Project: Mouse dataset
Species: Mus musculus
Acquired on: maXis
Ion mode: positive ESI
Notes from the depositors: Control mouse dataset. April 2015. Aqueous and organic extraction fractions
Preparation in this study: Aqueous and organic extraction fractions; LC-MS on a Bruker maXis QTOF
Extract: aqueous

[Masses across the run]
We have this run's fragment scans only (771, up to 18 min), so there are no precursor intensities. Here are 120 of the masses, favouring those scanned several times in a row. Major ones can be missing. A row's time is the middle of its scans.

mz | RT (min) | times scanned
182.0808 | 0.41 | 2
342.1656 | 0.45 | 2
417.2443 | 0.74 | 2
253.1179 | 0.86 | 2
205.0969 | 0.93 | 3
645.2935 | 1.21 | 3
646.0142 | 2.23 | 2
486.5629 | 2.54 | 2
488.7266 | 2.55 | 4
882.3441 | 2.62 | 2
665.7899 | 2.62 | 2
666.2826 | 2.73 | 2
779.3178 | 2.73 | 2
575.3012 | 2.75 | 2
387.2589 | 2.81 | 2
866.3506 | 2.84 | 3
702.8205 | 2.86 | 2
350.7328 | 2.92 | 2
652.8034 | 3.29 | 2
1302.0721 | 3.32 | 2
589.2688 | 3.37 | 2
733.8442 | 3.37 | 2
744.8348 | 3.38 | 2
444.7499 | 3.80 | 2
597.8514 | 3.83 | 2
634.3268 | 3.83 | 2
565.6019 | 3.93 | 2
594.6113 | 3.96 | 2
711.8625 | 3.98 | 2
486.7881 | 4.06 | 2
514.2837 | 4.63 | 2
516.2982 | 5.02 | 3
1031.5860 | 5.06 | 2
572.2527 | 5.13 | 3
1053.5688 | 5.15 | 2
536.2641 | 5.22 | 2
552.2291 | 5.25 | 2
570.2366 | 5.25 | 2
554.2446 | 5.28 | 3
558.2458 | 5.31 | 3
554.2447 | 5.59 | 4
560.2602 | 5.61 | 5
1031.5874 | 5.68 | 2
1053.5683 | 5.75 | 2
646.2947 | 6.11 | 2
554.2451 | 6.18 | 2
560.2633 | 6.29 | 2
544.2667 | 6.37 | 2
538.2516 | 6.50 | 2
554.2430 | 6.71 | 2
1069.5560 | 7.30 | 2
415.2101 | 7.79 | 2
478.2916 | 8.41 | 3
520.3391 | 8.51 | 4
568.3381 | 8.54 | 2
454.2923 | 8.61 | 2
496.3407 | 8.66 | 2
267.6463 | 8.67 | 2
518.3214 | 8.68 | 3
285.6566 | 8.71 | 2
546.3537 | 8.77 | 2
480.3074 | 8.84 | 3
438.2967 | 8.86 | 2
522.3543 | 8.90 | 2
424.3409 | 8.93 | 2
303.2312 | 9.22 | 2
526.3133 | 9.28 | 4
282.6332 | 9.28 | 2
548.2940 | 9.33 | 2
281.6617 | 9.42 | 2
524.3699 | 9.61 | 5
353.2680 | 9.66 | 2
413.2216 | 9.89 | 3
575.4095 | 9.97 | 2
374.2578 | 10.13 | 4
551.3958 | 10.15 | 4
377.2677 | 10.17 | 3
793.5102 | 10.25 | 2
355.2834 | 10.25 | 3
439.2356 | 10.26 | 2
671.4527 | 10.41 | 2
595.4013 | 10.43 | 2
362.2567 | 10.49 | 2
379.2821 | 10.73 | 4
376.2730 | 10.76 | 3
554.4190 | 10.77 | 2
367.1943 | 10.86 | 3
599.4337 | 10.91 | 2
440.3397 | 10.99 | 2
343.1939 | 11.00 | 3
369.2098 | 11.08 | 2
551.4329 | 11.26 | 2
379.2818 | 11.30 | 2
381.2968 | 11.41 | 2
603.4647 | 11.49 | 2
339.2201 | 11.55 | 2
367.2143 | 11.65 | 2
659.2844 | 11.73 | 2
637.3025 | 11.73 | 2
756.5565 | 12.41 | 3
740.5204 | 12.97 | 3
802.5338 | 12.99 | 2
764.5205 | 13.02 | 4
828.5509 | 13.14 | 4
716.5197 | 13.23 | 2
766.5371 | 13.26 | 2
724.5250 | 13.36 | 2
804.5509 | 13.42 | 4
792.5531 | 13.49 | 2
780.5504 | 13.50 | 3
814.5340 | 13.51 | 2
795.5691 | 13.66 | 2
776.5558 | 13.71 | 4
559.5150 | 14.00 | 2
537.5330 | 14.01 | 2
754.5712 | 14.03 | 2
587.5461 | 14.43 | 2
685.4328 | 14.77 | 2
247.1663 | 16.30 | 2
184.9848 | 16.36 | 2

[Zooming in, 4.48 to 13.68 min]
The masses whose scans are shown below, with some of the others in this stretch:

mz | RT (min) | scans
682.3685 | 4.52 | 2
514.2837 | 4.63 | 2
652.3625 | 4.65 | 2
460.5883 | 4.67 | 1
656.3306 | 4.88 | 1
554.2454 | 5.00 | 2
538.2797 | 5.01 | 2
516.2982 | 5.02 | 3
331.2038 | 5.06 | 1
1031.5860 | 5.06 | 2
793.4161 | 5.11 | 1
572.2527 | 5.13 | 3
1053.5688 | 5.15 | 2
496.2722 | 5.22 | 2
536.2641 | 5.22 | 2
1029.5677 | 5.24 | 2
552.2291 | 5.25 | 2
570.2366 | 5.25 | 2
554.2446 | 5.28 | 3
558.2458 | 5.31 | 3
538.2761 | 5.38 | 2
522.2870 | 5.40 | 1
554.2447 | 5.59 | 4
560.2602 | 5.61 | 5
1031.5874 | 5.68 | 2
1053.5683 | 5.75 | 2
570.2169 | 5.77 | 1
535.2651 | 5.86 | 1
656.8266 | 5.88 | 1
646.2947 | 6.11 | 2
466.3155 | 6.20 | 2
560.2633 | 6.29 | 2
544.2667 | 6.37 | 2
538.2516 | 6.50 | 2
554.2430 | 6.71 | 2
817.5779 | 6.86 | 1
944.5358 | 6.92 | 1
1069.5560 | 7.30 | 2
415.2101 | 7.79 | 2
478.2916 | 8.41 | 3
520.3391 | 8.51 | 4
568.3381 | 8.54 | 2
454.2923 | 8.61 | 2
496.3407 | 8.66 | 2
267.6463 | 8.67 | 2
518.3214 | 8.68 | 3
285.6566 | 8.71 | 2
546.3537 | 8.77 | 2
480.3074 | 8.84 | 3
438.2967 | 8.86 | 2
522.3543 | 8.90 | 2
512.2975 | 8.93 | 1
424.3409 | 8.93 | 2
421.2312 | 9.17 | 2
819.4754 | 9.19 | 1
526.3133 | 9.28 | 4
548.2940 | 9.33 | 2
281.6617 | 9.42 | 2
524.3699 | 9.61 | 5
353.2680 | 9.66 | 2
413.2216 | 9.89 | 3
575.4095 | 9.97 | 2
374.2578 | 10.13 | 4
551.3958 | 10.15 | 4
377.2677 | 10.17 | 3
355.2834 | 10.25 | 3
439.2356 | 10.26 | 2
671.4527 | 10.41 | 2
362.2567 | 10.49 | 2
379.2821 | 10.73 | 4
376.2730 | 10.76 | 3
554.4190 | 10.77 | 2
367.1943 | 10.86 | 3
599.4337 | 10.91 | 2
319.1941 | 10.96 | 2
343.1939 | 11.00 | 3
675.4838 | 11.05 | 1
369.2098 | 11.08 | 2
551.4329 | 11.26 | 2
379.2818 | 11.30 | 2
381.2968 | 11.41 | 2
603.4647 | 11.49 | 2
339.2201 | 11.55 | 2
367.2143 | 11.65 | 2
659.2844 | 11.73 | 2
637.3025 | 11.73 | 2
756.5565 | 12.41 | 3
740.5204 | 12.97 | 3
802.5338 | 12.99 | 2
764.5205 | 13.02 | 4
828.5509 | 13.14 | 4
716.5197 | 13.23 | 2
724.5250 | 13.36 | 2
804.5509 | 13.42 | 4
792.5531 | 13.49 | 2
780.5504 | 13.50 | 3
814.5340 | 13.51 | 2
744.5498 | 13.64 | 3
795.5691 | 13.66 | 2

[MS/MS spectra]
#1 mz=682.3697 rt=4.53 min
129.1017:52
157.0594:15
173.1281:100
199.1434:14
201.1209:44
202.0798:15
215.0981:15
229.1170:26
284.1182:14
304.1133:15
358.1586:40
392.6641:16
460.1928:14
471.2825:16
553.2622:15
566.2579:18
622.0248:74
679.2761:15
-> Small ions: 157.0594 C6H9N2O3+, 129.1017 C6H13N2O+.

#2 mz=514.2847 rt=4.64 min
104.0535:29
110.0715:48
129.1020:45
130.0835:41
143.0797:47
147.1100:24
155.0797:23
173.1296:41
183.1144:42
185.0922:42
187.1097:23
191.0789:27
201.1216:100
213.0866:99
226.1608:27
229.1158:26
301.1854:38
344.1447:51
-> Small ions: 129.1020 C6H13N2O+.

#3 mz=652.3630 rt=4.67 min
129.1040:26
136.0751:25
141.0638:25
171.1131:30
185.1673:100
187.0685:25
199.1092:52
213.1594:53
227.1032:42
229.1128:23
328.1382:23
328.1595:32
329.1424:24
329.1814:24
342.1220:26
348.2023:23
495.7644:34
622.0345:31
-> Small ions: 136.0751 C8H10NO+. Often a marker: 136.0751 (tyrosine immonium); isomers are possible.

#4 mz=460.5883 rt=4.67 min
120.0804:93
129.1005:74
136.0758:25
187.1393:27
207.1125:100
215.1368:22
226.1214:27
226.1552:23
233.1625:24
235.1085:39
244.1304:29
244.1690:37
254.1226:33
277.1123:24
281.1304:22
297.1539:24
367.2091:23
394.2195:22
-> Small ions: 136.0758 C8H10NO+, 120.0804 C8H10N+. Often a marker: 136.0758 (tyrosine immonium), 120.0804 (phenylalanine immonium); isomers are possible.

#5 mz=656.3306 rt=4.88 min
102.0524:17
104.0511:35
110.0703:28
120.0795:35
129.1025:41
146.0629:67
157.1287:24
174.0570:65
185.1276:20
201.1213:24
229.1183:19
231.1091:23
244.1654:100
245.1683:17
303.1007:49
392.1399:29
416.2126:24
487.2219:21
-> Small ions: 120.0795 C8H10N+, 110.0703 C5H8N3+. Often a marker: 120.0795 (phenylalanine immonium), 110.0703 (histidine immonium); isomers are possible.

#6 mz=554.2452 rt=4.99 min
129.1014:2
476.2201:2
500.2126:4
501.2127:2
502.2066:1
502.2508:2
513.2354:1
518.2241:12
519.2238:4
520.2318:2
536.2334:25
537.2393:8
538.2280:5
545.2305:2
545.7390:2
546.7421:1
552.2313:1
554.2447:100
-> Formula candidates: C30H34F2N3O5+ 0.17; C27H37N3NaO8+ 0.11. Mass differences fit H2O to 536.2334, 2 H2O to 518.2241, 3 H2O to 500.2126.

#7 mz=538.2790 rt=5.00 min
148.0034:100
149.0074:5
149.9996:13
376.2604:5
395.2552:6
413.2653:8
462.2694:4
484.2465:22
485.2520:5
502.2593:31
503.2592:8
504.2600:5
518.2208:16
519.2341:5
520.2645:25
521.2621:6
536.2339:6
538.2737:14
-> Ion C26H45NNaO7S+, likely [M+Na]+ of C26H45NO7S; structure open. Confidence 0.97. Class: Steroids and steroid derivatives.
Peak assignments:
  148.0034 C2H7NNaO3S+
  538.2737 C26H45NNaO7S+ (precursor)

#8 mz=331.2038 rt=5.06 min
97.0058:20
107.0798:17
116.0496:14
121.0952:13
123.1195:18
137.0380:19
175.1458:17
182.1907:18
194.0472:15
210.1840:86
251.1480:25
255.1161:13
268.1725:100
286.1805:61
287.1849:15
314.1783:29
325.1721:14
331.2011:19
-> Formula candidates: C16H31N2O3S+ 0.82. Top candidate: [M+H]+ of C16H30N2O3S. Assuming C16H31N2O3S+: fragments: 314.1783 C16H28NO3S+, 286.1805 C15H28NO2S+, 268.1725 C15H26NOS+, 210.1840 C13H24NO+, 116.0496 C8H6N+. Mass differences fit CH3NO to 286.1805.

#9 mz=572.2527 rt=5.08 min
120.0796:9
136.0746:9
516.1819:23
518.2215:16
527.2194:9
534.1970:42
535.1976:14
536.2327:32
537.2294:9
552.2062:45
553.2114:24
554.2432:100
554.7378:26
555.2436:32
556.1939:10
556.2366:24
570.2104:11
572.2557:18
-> Mass differences fit 3 H2O to 518.2215. Small ions: 120.0796 C8H10N+.

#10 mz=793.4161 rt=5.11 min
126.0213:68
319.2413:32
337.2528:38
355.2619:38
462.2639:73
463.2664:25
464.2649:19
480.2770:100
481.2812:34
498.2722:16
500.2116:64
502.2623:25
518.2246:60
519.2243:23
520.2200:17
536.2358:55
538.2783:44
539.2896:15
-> No confident match or formula.

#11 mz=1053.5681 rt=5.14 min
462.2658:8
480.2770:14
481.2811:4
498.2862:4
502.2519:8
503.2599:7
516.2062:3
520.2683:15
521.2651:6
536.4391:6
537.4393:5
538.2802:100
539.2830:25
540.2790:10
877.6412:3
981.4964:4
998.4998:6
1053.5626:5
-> Composition C52H90N2NaO14S2+; not identified further. Much of the strong signal is not assigned to this ion.

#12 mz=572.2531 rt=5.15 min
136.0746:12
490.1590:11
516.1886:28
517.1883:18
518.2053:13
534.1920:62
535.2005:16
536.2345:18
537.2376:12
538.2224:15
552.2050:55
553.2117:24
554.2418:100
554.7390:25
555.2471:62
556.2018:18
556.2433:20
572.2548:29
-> Formula candidates: C36H34N3O4+ 0.22. Mass differences fit H2O to 554.2418, C4H8 to 516.1886.

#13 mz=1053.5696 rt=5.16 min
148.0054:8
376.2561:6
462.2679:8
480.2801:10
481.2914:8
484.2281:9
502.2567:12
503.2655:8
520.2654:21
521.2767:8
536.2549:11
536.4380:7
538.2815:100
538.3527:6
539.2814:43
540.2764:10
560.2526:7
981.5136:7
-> Composition C52H90N2NaO14S2+; not identified further. Much of the strong signal is not assigned to this ion.

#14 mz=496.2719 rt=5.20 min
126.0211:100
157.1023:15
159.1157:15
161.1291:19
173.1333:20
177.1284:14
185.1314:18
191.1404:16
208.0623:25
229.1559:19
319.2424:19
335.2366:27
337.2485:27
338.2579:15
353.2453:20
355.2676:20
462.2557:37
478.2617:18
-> Ion C26H42NO6S+, likely [M+H]+ of C26H41NO6S; structure open. Confidence 0.72. Class: Steroids and steroid derivatives.
Chance of each structure for C26H43NO7S [M+H-H2O]+:
  0.15 7-oxo-taurodeoxycholate, CC(CCC(=O)NCCS(=O)(=O)O)C1CCC2C3C(=O)CC4CC(O)CCC4(C)C3CC(O)C12C
  0.85 none of these
Peak assignments:
  126.0211 C2H8NO3S+
  159.1157 C12H15+
  185.1314 C14H17+
  208.0623 C7H14NO4S+
  319.2424 C21H35S+
  335.2366 C24H31O+
  338.2579 C24H34O+•
  353.2453 C24H33O2+
  478.2617 C26H40NO5S+

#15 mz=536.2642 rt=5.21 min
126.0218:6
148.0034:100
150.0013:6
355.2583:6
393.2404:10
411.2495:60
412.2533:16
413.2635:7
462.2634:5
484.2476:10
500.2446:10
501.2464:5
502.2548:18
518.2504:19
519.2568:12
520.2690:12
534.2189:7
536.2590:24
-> Tentatively CC(CCC(=O)NCCS(=O)(=O)O)C1CCC2C3C(O)CC4CC(O)CCC4(C)C3CC(=O)C12C or a related isomer (C26H43NO7S, [M+Na]+). Confidence 0.59. Class: Steroids and steroid derivatives.
Peak assignments:
  126.0218 C2H8NO3S+
  148.0034 C2H7NNaO3S+
  355.2583 C22H36NaO2+
  393.2404 C21H38NaO3S+
  413.2635 C24H38NaO4+
  462.2634 C24H41NNaO4S+
  518.2504 C26H41NNaO6S+
  536.2590 C26H43NNaO7S+ (precursor)

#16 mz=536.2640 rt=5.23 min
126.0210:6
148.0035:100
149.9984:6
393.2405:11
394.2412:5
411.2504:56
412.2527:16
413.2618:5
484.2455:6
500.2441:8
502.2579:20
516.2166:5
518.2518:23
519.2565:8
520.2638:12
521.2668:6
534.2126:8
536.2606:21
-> Tentatively CC(CCC(=O)NCCS(=O)(=O)O)C1CCC2C3C(O)CC4CC(O)CCC4(C)C3CC(=O)C12C or a related isomer (C26H43NO7S, [M+Na]+). Confidence 0.60. Class: Steroids and steroid derivatives.
Peak assignments:
  126.0210 C2H8NO3S+
  148.0035 C2H7NNaO3S+
  149.9984 C5H5NNaOS+
  393.2405 C21H38NaO3S+
  413.2618 C24H38NaO4+
  518.2518 C26H41NNaO6S+
  536.2606 C26H43NNaO7S+ (precursor)

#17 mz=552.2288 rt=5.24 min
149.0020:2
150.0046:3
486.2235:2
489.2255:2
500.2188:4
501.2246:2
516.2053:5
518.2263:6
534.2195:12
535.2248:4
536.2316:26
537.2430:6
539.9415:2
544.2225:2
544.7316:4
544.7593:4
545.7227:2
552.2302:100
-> Formula candidates: C27H33F3N3O6+ 0.26. Mass differences fit 2 H2O to 516.2053.

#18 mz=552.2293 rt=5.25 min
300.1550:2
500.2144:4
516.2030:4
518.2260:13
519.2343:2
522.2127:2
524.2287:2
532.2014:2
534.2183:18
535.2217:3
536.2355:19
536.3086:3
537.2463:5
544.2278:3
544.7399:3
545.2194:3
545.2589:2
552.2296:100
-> Mass differences fit H2O to 534.2183.

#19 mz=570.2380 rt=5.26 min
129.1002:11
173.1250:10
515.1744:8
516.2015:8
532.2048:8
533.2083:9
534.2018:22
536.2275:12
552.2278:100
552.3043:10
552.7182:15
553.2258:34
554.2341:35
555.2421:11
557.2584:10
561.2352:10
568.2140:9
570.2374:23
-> Mass differences fit H2O to 552.2278.

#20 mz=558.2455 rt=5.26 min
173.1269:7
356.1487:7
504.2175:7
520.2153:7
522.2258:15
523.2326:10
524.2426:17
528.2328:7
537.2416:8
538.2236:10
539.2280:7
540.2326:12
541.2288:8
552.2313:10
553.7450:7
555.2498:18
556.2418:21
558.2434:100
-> Elutes with scan 15, and the two masses fit one molecule, C26H43NO7S, as [M+Na]+ there and [M+2Na-H]+ here. Without that clue: Mass differences fit H2O to 540.2326, CH2O to 528.2328.

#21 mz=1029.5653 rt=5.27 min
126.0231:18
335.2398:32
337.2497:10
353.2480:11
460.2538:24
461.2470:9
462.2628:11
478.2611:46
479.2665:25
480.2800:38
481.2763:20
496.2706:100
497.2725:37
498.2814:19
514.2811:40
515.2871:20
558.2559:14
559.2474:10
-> Ion formula probably C52H87N2O14S2+. The selected precursor is its M+2 isotope peak. Confidence 0.78.

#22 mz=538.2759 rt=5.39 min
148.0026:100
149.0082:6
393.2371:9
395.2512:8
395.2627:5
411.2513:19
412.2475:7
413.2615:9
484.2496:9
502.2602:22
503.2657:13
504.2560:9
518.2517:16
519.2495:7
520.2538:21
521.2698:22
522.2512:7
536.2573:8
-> Ion formula probably C29H41NNaO7+. Confidence 0.56.
Peak assignments:
  393.2371 C24H34NaO3+
  411.2513 C26H35O4+
  412.2475 C25H34NO4+
  521.2698 C29H40NNaO6+•

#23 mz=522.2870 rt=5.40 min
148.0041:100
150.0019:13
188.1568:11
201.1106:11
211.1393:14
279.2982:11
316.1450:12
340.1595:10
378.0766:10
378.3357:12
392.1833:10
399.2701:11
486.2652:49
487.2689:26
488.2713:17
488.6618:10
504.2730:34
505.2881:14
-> Ion formula probably C26H45NNaO6S+.

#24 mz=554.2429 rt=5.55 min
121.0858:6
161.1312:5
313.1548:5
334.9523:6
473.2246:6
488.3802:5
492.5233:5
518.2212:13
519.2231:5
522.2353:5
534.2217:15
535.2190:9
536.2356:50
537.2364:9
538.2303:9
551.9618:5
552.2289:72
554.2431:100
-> Formula candidates: C27H35F3N3O6+ 0.11. Mass differences fit 2 H2O to 518.2212. Small ions: 161.1312 C12H17+, 121.0858 C5H13O3+.

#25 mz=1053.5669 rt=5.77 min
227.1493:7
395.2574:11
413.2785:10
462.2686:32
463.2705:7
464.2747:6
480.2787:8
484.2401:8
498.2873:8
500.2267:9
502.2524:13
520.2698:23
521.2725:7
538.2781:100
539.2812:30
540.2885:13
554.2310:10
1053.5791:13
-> Composition C52H90N2NaO14S2+; not identified further. This scan alone may not settle the call. Much of the strong signal is not assigned to this ion.

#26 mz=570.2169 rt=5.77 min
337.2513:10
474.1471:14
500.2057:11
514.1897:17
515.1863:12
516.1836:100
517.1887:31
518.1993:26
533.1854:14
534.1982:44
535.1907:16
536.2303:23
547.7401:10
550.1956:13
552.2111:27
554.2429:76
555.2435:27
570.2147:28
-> Mass differences fit 3 H2O to 516.1836.

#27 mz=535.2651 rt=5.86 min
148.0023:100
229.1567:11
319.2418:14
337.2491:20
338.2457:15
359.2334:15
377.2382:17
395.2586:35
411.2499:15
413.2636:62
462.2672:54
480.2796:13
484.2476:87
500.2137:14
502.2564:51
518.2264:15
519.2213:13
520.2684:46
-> Formula candidates: C28H43N2O4S2+ 0.10. Mass differences fit C6H8O6 to 359.2334.

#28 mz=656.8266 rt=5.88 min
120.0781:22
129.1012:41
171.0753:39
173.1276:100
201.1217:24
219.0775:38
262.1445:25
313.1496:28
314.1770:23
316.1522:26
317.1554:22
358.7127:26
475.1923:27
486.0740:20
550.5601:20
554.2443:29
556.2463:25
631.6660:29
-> Small ions: 171.0753 C7H11N2O3+.

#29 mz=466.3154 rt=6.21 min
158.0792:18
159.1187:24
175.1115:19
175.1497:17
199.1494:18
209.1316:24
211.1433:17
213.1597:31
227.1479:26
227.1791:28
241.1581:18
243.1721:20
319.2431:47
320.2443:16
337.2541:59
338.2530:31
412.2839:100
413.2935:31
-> Composition C26H44NO6+; not identified further. This scan alone may not settle the call.

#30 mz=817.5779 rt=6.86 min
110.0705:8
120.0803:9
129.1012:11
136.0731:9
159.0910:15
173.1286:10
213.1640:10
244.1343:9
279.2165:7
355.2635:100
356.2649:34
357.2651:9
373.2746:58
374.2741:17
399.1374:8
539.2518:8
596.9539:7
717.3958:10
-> Small ions: 159.0910 C10H11N2+, 120.0803 C8H10N+, 110.0705 C5H8N3+.

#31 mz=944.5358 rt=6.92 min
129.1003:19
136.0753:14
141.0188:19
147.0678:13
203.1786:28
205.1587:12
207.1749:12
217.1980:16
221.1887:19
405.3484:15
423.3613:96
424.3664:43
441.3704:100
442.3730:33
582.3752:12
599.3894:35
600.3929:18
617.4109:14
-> Small ions: 136.0753 C8H10NO+.

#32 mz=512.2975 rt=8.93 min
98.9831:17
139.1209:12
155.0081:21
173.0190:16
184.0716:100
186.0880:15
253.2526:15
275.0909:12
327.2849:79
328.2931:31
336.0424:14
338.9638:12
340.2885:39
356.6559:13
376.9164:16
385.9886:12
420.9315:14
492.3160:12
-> A weak lead: LPS 17:0, C23H46NO9P, [M+H]+.

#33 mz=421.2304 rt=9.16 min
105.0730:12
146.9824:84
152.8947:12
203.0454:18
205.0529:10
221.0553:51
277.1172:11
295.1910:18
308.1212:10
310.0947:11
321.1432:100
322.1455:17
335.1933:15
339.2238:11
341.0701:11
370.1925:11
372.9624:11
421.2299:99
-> [M+Na]+ of C18H39O7P; best candidate, uncertain: Tri(butoxyethyl)phosphate, CCCCOCCOP(=O)(OCCOCCCC)OCCOCCCC.

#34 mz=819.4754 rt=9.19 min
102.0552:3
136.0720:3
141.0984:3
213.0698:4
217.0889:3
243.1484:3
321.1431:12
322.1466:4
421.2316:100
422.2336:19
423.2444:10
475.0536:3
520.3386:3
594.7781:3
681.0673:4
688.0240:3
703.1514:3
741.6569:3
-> Appears at about the same time as scan 33, and the two masses fit one molecule, C18H39O7P, as [M+Na]+ there and [2M+Na]+ here. [2M+Na]+ of C18H39O7P; best candidate, uncertain: Tri(butoxyethyl)phosphate, CCCCOCCOP(=O)(OCCOCCCC)OCCOCCCC. Another ion of the same compound would help confirm this. Confidence 0.53.
Peak assignments:
  213.0698 C17H9+

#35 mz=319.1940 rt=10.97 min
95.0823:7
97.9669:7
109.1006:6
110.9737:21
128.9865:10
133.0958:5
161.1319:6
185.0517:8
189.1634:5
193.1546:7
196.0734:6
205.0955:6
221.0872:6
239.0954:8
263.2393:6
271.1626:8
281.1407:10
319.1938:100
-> Small ions: 161.1319 C12H17+, 133.0958 C5H13N2O2+, 109.1006 C8H13+.

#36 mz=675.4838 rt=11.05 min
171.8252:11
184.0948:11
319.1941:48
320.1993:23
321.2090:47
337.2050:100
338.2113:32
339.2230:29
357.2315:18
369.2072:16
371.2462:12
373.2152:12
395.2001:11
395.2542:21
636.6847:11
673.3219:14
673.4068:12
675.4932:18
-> Unassigned.

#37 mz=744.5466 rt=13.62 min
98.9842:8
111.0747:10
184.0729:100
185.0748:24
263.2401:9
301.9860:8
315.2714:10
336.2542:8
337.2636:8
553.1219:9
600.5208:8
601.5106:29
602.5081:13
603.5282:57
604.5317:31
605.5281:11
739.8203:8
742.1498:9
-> Mass differences fit C2H8NO4P to 603.5282.

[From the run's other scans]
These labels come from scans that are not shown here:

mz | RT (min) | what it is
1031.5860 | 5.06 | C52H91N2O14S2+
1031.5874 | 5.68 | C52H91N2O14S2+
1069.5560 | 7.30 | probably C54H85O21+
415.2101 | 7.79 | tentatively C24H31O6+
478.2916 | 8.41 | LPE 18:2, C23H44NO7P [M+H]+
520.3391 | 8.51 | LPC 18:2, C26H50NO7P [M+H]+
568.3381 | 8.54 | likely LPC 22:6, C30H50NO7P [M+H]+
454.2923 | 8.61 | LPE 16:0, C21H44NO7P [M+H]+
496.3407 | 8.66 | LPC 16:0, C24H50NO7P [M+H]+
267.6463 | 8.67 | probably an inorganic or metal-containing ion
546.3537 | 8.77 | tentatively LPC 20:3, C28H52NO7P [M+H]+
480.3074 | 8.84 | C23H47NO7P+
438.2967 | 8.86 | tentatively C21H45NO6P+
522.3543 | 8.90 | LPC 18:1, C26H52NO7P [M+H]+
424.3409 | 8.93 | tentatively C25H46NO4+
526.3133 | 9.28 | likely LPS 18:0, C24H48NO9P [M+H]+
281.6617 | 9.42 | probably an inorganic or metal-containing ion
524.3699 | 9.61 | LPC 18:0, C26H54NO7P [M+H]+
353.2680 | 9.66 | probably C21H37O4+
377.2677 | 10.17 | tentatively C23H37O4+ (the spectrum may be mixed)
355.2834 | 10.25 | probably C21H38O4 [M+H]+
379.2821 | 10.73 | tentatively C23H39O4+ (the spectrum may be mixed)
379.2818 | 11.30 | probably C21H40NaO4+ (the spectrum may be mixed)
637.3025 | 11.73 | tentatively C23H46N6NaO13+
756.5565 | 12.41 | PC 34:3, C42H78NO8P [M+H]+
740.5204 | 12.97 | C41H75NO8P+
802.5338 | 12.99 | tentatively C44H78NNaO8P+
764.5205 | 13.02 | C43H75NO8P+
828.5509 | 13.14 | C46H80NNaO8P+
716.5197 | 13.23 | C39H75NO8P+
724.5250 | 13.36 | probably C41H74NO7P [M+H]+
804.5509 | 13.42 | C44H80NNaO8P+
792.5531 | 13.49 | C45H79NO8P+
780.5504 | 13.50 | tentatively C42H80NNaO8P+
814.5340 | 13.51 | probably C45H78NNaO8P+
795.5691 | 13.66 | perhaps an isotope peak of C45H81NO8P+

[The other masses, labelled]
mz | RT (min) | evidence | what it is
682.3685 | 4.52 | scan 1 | unassigned
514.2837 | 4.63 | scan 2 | unassigned
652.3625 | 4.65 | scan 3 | unassigned
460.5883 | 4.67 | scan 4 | unassigned
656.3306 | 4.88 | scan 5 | unassigned
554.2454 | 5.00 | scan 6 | unassigned
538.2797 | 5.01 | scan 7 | probably C26H45NO7S [M+Na]+
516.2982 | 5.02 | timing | probably [M+H]+ of the molecule that gives 538.2797 (C26H45NO7S)
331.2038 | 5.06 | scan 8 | unassigned
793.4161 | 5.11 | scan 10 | unassigned
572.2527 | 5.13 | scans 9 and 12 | unassigned
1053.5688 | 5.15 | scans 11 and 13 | probably C52H90N2NaO14S2+ (the spectrum may be mixed)
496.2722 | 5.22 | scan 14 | probably C26H41NO6S [M+H]+
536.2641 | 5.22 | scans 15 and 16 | tentatively CC(CCC(=O)NCCS(=O)(=O)O)C1CCC2C3C(O)CC4CC(O)CCC4(C)C3CC(=O)C12C or an isomer, C26H43NO7S [M+Na]+
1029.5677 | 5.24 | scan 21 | perhaps an isotope peak of C52H87N2O14S2+
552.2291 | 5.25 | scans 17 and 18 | unassigned
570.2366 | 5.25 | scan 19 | unassigned
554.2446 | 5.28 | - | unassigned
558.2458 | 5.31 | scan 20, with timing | probably [M+2Na-H]+ of the molecule that gives 536.2641 (C26H43NO7S)
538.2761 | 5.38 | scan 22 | tentatively C29H41NNaO7+
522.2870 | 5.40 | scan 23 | tentatively C26H45NNaO6S+
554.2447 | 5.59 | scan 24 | unassigned
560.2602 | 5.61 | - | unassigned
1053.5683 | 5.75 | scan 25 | probably C52H90N2NaO14S2+ (the spectrum may be mixed)
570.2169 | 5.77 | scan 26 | unassigned
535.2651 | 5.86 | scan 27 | unassigned
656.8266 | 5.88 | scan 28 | unassigned
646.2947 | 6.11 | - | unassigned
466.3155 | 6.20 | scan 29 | probably C26H44NO6+
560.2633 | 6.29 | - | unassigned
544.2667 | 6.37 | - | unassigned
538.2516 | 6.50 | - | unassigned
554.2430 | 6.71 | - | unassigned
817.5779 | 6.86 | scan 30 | unassigned
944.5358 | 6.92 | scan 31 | unassigned
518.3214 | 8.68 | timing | probably [M+Na]+ of the molecule that gives 496.3407 (LPC 16:0)
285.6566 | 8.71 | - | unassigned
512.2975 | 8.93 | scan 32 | tentatively LPS 17:0, C23H46NO9P [M+H]+
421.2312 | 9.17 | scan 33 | tentatively Tri(butoxyethyl)phosphate, C18H39O7P [M+Na]+, usually a lab contaminant
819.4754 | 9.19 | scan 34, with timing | probably [2M+Na]+ of the molecule that gives 421.2312 (tentatively Tri(butoxyethyl)phosphate), usually a lab contaminant
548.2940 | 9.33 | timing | probably [M+Na]+ of the molecule that gives 526.3133 (likely LPS 18:0)
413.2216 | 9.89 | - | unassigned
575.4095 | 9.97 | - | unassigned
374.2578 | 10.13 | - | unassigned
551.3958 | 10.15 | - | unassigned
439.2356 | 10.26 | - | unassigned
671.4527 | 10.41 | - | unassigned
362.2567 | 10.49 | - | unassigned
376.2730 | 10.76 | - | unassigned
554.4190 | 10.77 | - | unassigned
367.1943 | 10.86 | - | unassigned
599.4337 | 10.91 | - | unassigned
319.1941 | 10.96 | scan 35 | unassigned
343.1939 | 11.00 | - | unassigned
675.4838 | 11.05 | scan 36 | unassigned
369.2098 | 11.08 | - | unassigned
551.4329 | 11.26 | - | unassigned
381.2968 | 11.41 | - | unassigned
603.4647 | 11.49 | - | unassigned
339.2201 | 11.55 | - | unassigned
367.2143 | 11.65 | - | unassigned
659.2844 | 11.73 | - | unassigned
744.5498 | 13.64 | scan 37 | unassigned

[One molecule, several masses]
- At 5.01 min, 2 masses probably come from one molecule, C26H45NO7S: 538.2797 [M+Na]+ and 516.2982 [M+H]+.
- At 5.22 min, 2 masses probably come from one molecule, tentatively CC(CCC(=O)NCCS(=O)(=O)O)C1CCC2C3C(O)CC4CC(O)CCC4(C)C3CC(=O)C12C or an isomer (C26H43NO7S): 536.2641 [M+Na]+ and 558.2458 [M+2Na-H]+.
- At 8.66 min, 2 masses probably come from one molecule, LPC 16:0 (C24H50NO7P): 496.3407 [M+H]+ and 518.3214 [M+Na]+.
- At 9.17 min, 2 masses probably come from one molecule, tentatively Tri(butoxyethyl)phosphate (C18H39O7P), usually a lab contaminant: 421.2312 [M+Na]+ and 819.4754 [2M+Na]+.
- At 9.28 min, 2 masses probably come from one molecule, likely LPS 18:0 (C24H48NO9P): 526.3133 [M+H]+ and 548.2940 [M+Na]+.